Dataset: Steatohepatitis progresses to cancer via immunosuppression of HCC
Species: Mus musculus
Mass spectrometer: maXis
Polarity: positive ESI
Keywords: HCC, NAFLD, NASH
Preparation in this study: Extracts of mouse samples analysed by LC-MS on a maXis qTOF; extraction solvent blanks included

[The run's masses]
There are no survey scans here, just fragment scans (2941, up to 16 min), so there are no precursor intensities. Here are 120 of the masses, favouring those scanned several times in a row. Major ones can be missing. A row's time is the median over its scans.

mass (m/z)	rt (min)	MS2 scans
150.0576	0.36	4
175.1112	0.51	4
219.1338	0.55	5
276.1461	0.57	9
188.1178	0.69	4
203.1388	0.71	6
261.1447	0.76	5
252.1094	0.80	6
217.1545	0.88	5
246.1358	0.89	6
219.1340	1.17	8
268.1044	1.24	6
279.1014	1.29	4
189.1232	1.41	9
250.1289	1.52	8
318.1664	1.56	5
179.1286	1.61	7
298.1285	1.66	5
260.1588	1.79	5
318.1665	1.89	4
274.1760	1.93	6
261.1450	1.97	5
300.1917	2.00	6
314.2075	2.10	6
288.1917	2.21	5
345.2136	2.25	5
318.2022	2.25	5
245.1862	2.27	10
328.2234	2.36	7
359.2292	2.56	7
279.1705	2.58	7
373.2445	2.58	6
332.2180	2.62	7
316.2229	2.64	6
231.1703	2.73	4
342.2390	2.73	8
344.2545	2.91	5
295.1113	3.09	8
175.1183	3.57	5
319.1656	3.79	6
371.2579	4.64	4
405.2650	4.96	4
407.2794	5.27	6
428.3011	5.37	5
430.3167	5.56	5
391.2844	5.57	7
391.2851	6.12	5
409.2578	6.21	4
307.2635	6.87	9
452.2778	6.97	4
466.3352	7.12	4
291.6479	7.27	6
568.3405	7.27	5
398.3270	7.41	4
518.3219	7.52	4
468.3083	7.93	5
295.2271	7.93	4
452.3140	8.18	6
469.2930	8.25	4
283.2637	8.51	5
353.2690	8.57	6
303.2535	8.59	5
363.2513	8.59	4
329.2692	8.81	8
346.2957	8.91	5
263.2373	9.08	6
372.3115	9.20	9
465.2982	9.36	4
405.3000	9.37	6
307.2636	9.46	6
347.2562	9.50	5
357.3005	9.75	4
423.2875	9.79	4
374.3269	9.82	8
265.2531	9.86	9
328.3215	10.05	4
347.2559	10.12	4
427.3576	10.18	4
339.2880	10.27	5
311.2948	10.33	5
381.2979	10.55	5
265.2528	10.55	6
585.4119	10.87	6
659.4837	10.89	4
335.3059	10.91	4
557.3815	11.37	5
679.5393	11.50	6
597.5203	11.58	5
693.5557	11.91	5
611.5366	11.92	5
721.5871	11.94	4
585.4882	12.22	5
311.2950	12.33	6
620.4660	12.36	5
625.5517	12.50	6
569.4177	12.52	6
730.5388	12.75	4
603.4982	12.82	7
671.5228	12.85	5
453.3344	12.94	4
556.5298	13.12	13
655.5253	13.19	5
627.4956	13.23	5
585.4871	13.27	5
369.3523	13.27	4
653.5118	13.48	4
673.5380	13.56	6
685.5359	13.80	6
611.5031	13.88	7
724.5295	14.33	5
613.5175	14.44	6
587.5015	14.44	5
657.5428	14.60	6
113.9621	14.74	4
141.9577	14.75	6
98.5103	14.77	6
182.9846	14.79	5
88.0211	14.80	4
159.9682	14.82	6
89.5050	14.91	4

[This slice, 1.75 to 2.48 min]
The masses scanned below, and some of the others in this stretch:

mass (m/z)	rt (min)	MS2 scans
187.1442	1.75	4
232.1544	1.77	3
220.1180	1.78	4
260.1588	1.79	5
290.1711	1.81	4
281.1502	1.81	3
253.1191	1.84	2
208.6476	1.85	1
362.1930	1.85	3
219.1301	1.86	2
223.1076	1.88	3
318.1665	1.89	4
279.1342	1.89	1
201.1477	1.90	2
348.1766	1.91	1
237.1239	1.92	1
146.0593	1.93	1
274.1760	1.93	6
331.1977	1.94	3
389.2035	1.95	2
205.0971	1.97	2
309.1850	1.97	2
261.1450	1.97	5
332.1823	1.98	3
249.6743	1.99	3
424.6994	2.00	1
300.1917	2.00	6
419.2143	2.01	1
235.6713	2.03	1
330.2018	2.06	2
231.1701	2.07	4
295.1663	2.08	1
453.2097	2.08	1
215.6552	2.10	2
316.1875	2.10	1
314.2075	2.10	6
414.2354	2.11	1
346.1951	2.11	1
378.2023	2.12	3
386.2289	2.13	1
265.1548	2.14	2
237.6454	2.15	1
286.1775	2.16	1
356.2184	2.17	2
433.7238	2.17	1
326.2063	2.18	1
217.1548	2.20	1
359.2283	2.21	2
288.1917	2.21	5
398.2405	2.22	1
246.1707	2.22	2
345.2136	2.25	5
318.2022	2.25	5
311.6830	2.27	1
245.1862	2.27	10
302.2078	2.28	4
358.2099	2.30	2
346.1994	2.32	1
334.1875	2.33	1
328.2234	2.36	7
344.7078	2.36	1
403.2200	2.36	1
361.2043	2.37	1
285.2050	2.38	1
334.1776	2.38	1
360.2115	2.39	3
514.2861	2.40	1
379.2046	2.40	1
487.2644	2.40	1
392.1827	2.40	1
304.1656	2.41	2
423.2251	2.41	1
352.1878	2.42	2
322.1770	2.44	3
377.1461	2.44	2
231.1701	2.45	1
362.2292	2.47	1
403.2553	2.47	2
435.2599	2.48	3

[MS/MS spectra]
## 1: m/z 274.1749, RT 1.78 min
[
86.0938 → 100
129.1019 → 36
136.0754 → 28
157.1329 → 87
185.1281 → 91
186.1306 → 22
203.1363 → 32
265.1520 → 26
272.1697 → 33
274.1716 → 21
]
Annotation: C12H24N3O4+; most likely C12H23N3O4 as [M+H]+. No structure assigned. (p = 0.88).
Fragment ions: 129.1019: C6H13N2O+; 136.0754: C8H10NO+; 157.1329: C8H17N2O+; 185.1281: C9H17N2O2+ loss of C3H7NO2

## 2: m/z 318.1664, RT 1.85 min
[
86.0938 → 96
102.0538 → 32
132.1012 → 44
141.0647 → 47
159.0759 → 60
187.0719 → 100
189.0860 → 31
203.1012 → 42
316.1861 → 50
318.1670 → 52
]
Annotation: By mass alone: 159.0759 C6H11N2O3+, 141.0647 C6H9N2O2+, 132.1012 C6H14NO2+. Formula: undetermined. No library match.

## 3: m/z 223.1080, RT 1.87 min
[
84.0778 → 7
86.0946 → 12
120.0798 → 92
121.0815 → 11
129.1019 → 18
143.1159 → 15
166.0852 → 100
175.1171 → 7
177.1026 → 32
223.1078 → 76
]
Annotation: Likely Glycyl-phenylalanine, NCC(=O)NC(Cc1ccccc1)C(=O)O or a close isomer (C11H14N2O3, [M+H]+). (p = 0.84). Likely class: Carboxylic acids and derivatives. A better scan would help confirm this.
Fragment ions: 120.0798: C8H10N+; 166.0852: C9H12NO2+ loss of C2H3NO; 223.1078: precursor

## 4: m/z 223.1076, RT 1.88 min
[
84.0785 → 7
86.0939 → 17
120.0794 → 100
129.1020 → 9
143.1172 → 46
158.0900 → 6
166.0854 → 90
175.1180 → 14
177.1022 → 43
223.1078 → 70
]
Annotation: Tentatively Glycyl-phenylalanine, NCC(=O)NC(Cc1ccccc1)C(=O)O or a related isomer (C11H14N2O3, [M+H]+). (p = 0.54). Likely class: Carboxylic acids and derivatives. A better scan would help confirm this.
Fragment ions: 120.0794: C8H10N+; 166.0854: C9H12NO2+ loss of C2H3NO; 177.1022: C10H13N2O+ loss of CH2O2; 223.1078: precursor

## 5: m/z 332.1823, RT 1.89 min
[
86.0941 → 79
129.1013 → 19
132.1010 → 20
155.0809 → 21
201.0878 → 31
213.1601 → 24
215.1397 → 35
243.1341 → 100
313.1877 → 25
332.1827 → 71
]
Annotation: Neutral losses: C8H13NO5 to 129.1013. By mass alone: 155.0809 C7H11N2O2+. Formula: undetermined. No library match.

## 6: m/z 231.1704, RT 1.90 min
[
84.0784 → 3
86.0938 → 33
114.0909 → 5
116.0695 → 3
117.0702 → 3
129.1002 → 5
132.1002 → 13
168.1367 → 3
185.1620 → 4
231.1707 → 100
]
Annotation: Ion formula C11H23N2O3+; adduct and structure open. A better scan would help confirm this.

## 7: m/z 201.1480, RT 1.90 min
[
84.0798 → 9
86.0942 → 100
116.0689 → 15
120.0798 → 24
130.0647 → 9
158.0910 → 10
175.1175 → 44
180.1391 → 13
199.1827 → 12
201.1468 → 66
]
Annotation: Formula: undetermined. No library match.

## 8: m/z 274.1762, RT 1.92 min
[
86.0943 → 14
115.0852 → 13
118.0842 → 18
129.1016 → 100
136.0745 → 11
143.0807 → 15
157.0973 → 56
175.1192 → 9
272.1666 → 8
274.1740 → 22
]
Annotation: C12H24N3O4+; most likely C12H23N3O4 as [M+H]+. No structure assigned. A better scan would help confirm this. (p = 0.76).
Fragment ions: 115.0852: C5H11N2O+; 129.1016: C6H13N2O+; 136.0745: C8H10NO+; 143.0807: C6H11N2O2+; 157.0973: C7H13N2O2+
Possible structures for C12H23N3O4 [M+H]+ (probability): Ala-Ala-Leu, CC(C)CC(NC(=O)C(C)NC(=O)C(C)N)C(=O)O (0.25); Ala-Ala-Ile, CCC(C)C(NC(=O)C(C)NC(=O)C(C)N)C(=O)O (0.06); something else (0.69)

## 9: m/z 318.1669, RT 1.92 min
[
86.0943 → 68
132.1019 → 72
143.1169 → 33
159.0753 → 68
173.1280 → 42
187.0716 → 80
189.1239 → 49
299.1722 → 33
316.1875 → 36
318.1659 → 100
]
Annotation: Ion formula C13H24N3O6+; adduct and structure open. A better scan would help confirm this.

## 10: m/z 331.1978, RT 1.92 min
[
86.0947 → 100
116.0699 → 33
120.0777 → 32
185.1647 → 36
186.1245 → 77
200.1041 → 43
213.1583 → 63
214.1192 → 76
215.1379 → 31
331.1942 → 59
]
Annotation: C14H27N4O5+; most likely C14H26N4O5 as [M+H]+. No structure assigned. (p = 0.96).
Fragment ions: 116.0699: C5H10NO2+; 185.1647: C10H21N2O+; 213.1583: C11H21N2O2+; 215.1379: C10H19N2O3+; 331.1942: precursor

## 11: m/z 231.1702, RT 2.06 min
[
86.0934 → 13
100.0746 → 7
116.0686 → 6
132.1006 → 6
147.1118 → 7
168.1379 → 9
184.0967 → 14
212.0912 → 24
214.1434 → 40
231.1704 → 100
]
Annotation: C11H23N2O3+; most likely C11H22N2O3 as [M+H]+. No structure assigned. (p = 0.98). Likely class: Carboxylic acids and derivatives.
Fragment ions: 100.0746: C5H10NO+; 132.1006: C6H14NO2+ loss of C5H9NO; 147.1118: C6H15N2O2+ loss of C5H8O; 168.1379: C10H18NO+ loss of CH5NO2; 214.1434: C11H20NO3+ loss of NH3; 231.1704: precursor
Possible structures for C11H22N2O3 [M+H]+ (probability): 2-(5-aminopentanoylamino)-4-methylpentanoic acid, CC(C)CC(NC(=O)CCCCN)C(=O)O (0.36); 2-(5-aminopentanoylamino)-3-methylpentanoic acid, CCC(C)C(NC(=O)CCCCN)C(=O)O (in silico) (0.03); something else (0.61)

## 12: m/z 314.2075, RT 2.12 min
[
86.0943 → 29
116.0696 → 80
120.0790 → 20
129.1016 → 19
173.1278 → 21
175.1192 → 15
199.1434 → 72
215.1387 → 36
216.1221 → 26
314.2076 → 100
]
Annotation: C15H28N3O4+; most likely C15H27N3O4 as [M+H]+. No structure assigned. (p = 0.96).
Fragment ions: 116.0696: C5H10NO2+; 129.1016: C6H13N2O+; 173.1278: C8H17N2O2+; 199.1434: C10H19N2O2+; 215.1387: C10H19N2O3+ loss of C5H9NO; 216.1221: C10H18NO4+ loss of C5H10N2; 314.2076: precursor

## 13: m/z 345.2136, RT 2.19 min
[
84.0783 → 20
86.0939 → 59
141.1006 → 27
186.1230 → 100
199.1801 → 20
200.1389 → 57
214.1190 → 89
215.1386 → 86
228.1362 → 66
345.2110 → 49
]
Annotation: C15H29N4O5+; most likely C15H28N4O5 as [M+H]+. No structure assigned. (p = 0.98).
Fragment ions: 186.1230: C8H16N3O2+; 199.1801: C11H23N2O+; 200.1389: C9H18N3O2+; 215.1386: C10H19N2O3+; 228.1362: C13H16N4+•; 345.2110: precursor
Possible structures for C15H28N4O5 [M+H]+ (probability): Asn-Val-Ile, CCC(C)C(NC(=O)C(NC(=O)C(N)CC(N)=O)C(C)C)C(=O)O (0.07); Asn-Val-Leu, CC(C)CC(NC(=O)C(NC(=O)C(N)CC(N)=O)C(C)C)C(=O)O (0.05); Asn-Ile-Val, CCC(C)C(NC(=O)C(N)CC(N)=O)C(=O)NC(C(=O)O)C(C)C (0.03); something else (0.85)

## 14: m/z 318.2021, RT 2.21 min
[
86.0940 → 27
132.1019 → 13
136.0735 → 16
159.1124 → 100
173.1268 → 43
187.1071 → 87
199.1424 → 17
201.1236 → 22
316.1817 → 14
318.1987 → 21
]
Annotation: C14H28N3O5+; most likely C14H27N3O5 as [M+H]+. No structure assigned. (p = 0.97). Likely class: Carboxylic acids and derivatives.
Fragment ions: 132.1019: C6H14NO2+; 159.1124: C7H15N2O2+; 173.1268: C8H17N2O2+; 187.1071: C8H15N2O3+; 199.1424: C10H19N2O2+; 318.1987: precursor
Possible structures for C14H27N3O5 [M+H]+ (probability): Ser-Val-Ile, CCC(C)C(NC(=O)C(NC(=O)C(N)CO)C(C)C)C(=O)O (0.12); Ser-Val-Leu, CC(C)CC(NC(=O)C(NC(=O)C(N)CO)C(C)C)C(=O)O (0.06); something else (0.82)

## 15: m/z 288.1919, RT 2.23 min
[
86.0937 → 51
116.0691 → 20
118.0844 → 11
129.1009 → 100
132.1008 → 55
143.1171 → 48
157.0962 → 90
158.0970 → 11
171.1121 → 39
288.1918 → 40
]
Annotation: C13H26N3O4+; most likely C13H25N3O4 as [M+H]+. No structure assigned. (p = 0.99). Likely class: Carboxylic acids and derivatives.
Fragment ions: 116.0691: C5H10NO2+; 129.1009: C6H13N2O+; 132.1008: C6H14NO2+; 143.1171: C7H15N2O+; 157.0962: C7H13N2O2+; 171.1121: C8H15N2O2+; 288.1918: precursor
Possible structures for C13H25N3O4 [M+H]+ (probability): Gly-Val-Leu, CC(C)CC(NC(=O)C(NC(=O)CN)C(C)C)C(=O)O (0.16); Gly-Leu-Val, CC(C)CC(NC(=O)CN)C(=O)NC(C(=O)O)C(C)C (0.11); Gly-Val-Ile, CCC(C)C(NC(=O)C(NC(=O)CN)C(C)C)C(=O)O (0.09); Gly-Ile-Val, CCC(C)C(NC(=O)CN)C(=O)NC(C(=O)O)C(C)C (0.07); something else (0.57)

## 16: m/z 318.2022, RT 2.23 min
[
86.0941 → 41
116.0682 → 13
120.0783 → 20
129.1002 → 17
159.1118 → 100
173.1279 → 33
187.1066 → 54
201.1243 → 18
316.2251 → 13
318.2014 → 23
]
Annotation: C14H28N3O5+; most likely C14H27N3O5 as [M+H]+. No structure assigned. (p = 0.96). Likely class: Carboxylic acids and derivatives.
Fragment ions: 159.1118: C7H15N2O2+; 173.1279: C8H17N2O2+; 187.1066: C8H15N2O3+; 201.1243: C12H15N3+•; 318.2014: precursor
Possible structures for C14H27N3O5 [M+H]+ (probability): Ser-Val-Ile, CCC(C)C(NC(=O)C(NC(=O)C(N)CO)C(C)C)C(=O)O (0.12); Ser-Val-Leu, CC(C)CC(NC(=O)C(NC(=O)C(N)CO)C(C)C)C(=O)O (0.06); something else (0.82)

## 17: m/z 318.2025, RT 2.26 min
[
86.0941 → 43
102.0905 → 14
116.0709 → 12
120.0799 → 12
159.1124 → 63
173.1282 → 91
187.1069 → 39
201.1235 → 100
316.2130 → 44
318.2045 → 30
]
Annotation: C14H28N3O5+; most likely C14H27N3O5 as [M+H]+. No structure assigned. (p = 0.99). Likely class: Carboxylic acids and derivatives.
Fragment ions: 102.0905: C5H12NO+; 116.0709: C5H10NO2+; 120.0799: C8H10N+; 159.1124: C7H15N2O2+; 173.1282: C8H17N2O2+; 187.1069: C8H15N2O3+; 201.1235: C9H17N2O3+; 318.2045: precursor

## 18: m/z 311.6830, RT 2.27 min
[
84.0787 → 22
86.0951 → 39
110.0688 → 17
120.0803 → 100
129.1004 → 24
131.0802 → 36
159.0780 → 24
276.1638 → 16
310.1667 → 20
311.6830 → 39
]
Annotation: Formula: undetermined. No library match.

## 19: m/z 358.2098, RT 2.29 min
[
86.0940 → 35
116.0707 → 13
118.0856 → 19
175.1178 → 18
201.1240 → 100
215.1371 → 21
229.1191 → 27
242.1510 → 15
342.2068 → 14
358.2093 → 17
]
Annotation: By mass alone: 118.0856 C5H12NO2+, 116.0707 C5H10NO2+. Formula: undetermined. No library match.

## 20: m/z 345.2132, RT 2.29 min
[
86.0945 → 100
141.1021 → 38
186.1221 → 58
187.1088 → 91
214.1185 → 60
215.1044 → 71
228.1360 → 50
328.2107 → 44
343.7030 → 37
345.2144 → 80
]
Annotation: By mass alone: 141.1021 C7H13N2O+. Formula: undetermined. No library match.

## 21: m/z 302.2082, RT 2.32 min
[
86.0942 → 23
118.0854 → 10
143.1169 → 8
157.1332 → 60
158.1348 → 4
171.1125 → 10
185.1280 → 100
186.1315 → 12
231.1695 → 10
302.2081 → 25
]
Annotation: C14H28N3O4+; most likely C14H27N3O4 as [M+H]+. No structure assigned. (p = 1.00).
Fragment ions: 118.0854: C5H12NO2+; 143.1169: C7H15N2O+; 157.1332: C8H17N2O+; 171.1125: C8H15N2O2+; 185.1280: C9H17N2O2+; 231.1695: C11H23N2O3+ loss of C3H5NO; 302.2081: precursor
Possible structures for C14H27N3O4 [M+H]+ (probability): Ala-Leu-Val, CC(C)CC(NC(=O)C(C)N)C(=O)NC(C(=O)O)C(C)C (0.18); Ala-Ile-Val, CCC(C)C(NC(=O)C(C)N)C(=O)NC(C(=O)O)C(C)C (0.09); Ala-Val-Leu, CC(C)CC(NC(=O)C(NC(=O)C(C)N)C(C)C)C(=O)O (0.03); something else (0.70)

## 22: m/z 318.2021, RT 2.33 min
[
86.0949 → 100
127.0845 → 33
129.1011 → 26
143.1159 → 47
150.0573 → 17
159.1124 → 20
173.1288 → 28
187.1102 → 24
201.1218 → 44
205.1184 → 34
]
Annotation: Ion formula probably C14H28N3O5+. A better scan would help confirm this.

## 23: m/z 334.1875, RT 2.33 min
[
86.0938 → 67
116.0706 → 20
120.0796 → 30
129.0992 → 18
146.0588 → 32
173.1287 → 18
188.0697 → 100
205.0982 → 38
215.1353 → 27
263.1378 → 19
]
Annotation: By mass alone: 120.0796 C8H10N+, 116.0706 C5H10NO2+. Commonly read as 120.0796 (phenylalanine immonium), though other structures fit. Formula: undetermined. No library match.

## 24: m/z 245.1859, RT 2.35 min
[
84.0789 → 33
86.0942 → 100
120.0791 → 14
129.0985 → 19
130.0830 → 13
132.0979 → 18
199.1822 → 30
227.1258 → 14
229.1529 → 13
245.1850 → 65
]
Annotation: C12H25N2O3+; most likely C12H24N2O3 as [M+H]+. No structure assigned. Some main peaks are unassigned, so the spectrum may be mixed.

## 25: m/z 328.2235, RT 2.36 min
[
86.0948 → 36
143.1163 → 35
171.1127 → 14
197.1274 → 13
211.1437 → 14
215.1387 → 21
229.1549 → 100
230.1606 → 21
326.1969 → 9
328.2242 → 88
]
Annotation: Formula: undetermined. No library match.

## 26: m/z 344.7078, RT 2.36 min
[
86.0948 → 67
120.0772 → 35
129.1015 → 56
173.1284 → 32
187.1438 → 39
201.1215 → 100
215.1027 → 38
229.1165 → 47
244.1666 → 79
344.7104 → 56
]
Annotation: By mass alone: 129.1015 C6H13N2O+. Formula: undetermined. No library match.

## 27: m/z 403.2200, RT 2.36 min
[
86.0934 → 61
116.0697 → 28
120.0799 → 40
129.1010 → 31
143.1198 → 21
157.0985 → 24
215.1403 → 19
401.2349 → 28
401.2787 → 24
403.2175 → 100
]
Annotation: By mass alone: 120.0799 C8H10N+, 116.0697 C5H10NO2+. Commonly read as 120.0799 (phenylalanine immonium), though other structures fit. Formula: undetermined. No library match.

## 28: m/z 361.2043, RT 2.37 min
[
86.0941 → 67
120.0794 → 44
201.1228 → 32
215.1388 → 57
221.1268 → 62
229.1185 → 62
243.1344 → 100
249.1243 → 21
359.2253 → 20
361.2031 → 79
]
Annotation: Formula: undetermined. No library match.

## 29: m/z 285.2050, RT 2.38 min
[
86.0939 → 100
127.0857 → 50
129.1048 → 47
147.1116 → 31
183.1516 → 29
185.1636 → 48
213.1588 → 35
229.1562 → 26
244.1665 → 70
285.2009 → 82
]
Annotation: Formula: undetermined. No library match.

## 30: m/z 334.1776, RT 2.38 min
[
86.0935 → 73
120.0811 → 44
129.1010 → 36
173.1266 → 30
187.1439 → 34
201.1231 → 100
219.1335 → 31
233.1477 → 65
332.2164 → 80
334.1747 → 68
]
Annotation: Ion formula probably C17H24N3O4+. A better scan would help confirm this.

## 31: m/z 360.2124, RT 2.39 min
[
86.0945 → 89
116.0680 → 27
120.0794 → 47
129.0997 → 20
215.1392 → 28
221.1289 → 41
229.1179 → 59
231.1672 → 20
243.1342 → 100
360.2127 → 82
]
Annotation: Ion formula C16H30N3O6+; adduct and structure open. A better scan would help confirm this.

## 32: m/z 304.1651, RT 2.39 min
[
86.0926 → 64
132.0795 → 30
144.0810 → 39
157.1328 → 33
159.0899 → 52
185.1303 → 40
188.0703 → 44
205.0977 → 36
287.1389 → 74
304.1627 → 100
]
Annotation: Likely Val-trp, CC(C)C(N)C(=O)NC(Cc1c[nH]c2ccccc12)C(=O)O or a close isomer (C16H21N3O3, [M+H]+).

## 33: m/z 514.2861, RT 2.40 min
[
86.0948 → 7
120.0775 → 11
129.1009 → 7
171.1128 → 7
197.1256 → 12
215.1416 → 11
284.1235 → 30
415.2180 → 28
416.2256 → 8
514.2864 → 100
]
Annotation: C23H40N5O8+; most likely C23H39N5O8 as [M+H]+. No structure assigned. A better scan would help confirm this. (p = 0.78).
Fragment ions: 129.1009: C6H13N2O+; 171.1128: C8H15N2O2+; 197.1256: C8H15N5O+•; 215.1416: C15H19O+; 284.1235: C12H18N3O5+; 415.2180: C18H31N4O7+ loss of C5H9NO; 514.2864: precursor

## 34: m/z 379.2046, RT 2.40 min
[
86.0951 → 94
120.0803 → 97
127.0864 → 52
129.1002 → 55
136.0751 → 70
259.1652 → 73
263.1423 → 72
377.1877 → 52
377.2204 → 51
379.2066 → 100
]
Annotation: By mass alone: 136.0751 C8H10NO+, 127.0864 C6H11N2O+, 120.0803 C8H10N+. Commonly read as 136.0751 (tyrosine immonium), 120.0803 (phenylalanine immonium), though other structures fit. Formula: undetermined. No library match.

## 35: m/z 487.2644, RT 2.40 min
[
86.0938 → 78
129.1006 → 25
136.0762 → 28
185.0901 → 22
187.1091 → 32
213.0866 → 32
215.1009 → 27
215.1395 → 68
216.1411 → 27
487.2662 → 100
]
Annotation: Formula: undetermined. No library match.

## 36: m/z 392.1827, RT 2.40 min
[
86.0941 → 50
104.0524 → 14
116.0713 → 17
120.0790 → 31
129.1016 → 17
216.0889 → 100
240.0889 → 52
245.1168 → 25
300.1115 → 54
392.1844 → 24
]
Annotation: By mass alone: 129.1016 C6H13N2O+. Formula: undetermined. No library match.

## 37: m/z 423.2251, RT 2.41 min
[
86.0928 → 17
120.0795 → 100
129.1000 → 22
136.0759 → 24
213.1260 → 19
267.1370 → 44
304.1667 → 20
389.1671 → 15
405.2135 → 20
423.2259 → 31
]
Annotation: C20H31N4O6+; most likely C20H30N4O6 as [M+H]+. No structure assigned. A better scan would help confirm this. (p = 0.85).
Fragment ions: 120.0795: C8H10N+; 136.0759: C8H10NO+; 213.1260: C15H17O+; 267.1370: C18H19O2+; 423.2259: precursor

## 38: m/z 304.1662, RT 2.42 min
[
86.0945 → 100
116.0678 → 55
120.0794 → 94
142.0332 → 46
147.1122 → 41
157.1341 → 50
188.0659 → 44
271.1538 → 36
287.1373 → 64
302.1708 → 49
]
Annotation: Ion formula C16H22N3O3+; adduct and structure open. A better scan would help confirm this.

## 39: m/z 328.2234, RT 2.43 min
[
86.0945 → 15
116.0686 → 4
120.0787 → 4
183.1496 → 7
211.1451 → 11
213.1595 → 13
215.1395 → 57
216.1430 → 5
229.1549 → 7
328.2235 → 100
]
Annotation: Ion formula C16H30N3O4+; adduct and structure open. A better scan would help confirm this.

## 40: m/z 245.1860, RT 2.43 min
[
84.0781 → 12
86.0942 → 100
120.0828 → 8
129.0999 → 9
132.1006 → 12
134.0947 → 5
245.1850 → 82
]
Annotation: Ion formula C12H25N2O3+; adduct and structure open. A better scan would help confirm this.

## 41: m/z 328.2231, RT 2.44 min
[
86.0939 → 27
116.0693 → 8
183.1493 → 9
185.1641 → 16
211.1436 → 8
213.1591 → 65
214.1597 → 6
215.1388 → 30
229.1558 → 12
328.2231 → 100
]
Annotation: C16H30N3O4+; most likely C16H29N3O4 as [M+H]+. No structure assigned. (p = 0.97). Likely class: Carboxylic acids and derivatives.
Fragment ions: 116.0693: C5H10NO2+; 183.1493: C10H19N2O+; 185.1641: C10H21N2O+; 211.1436: C11H19N2O2+; 213.1591: C11H21N2O2+; 215.1388: C10H19N2O3+; 229.1558: C14H19N3+•; 328.2231: precursor
Possible structures for C16H29N3O4 [M+H]+ (probability): Leu-Val-Pro, CC(C)CC(N)C(=O)NC(C(=O)N1CCCC1C(=O)O)C(C)C (0.06); Ile-Val-Pro, CCC(C)C(N)C(=O)NC(C(=O)N1CCCC1C(=O)O)C(C)C (0.04); Val-Leu-Pro, CC(C)CC(NC(=O)C(N)C(C)C)C(=O)N1CCCC1C(=O)O (0.03); something else (0.87)

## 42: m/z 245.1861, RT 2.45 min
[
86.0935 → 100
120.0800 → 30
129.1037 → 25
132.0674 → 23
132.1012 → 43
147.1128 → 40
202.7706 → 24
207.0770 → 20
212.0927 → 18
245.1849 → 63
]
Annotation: C12H25N2O3+; most likely C12H24N2O3 as [M+H]+. No structure assigned.

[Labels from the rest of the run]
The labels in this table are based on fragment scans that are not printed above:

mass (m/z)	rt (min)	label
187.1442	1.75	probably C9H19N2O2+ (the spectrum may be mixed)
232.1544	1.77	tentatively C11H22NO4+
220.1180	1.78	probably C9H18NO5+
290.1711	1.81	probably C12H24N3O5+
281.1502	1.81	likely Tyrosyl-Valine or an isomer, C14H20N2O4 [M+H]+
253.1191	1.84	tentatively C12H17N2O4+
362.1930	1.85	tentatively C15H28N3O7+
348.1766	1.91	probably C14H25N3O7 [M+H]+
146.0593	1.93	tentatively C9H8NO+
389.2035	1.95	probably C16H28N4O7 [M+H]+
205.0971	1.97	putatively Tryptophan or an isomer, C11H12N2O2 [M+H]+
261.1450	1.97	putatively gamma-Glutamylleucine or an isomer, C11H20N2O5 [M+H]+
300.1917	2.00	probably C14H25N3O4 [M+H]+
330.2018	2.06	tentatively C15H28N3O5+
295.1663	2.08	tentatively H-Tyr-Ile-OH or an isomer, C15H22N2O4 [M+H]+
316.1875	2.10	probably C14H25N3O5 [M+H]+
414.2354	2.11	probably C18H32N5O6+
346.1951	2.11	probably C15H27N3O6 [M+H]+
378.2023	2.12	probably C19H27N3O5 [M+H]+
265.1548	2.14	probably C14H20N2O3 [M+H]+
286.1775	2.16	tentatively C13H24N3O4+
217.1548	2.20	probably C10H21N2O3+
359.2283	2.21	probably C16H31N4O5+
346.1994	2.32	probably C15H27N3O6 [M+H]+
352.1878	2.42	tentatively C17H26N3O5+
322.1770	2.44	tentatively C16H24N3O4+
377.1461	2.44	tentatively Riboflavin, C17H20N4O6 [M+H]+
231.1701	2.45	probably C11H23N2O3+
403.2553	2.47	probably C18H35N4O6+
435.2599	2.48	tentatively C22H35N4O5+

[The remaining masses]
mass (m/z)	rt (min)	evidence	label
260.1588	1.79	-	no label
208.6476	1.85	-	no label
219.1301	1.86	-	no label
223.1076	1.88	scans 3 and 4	likely Glycyl-phenylalanine or an isomer, C11H14N2O3 [M+H]+
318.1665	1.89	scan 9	probably C13H24N3O6+
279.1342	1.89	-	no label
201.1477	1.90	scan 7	no label
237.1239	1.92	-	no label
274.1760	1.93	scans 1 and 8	probably C12H23N3O4 [M+H]+
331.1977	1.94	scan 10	probably C14H26N4O5 [M+H]+
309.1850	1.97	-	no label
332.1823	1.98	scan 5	no label
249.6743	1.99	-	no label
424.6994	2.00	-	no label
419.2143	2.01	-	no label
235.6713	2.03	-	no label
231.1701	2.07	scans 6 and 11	probably C11H22N2O3 [M+H]+
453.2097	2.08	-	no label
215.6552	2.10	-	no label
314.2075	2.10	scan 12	probably C15H27N3O4 [M+H]+
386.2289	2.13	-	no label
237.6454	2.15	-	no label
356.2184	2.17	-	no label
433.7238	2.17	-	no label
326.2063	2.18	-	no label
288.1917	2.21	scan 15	probably C13H25N3O4 [M+H]+
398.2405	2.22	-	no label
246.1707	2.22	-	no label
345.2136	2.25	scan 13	probably C15H28N4O5 [M+H]+
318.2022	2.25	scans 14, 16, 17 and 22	probably C14H27N3O5 [M+H]+
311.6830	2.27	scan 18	no label
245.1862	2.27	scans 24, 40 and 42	probably C12H24N2O3 [M+H]+ (the spectrum may be mixed)
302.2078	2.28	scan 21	probably C14H27N3O4 [M+H]+
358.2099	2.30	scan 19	no label
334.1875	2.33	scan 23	no label
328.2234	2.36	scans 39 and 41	probably C16H29N3O4 [M+H]+
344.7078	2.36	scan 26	no label
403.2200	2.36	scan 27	no label
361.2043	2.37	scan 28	no label
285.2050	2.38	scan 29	no label
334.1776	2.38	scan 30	tentatively C17H24N3O4+
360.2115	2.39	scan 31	probably C16H30N3O6+
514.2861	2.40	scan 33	probably C23H39N5O8 [M+H]+
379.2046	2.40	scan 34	no label
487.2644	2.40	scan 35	no label
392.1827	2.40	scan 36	no label
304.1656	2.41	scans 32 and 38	likely Val-trp or an isomer, C16H21N3O3 [M+H]+
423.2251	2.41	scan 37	probably C20H30N4O6 [M+H]+
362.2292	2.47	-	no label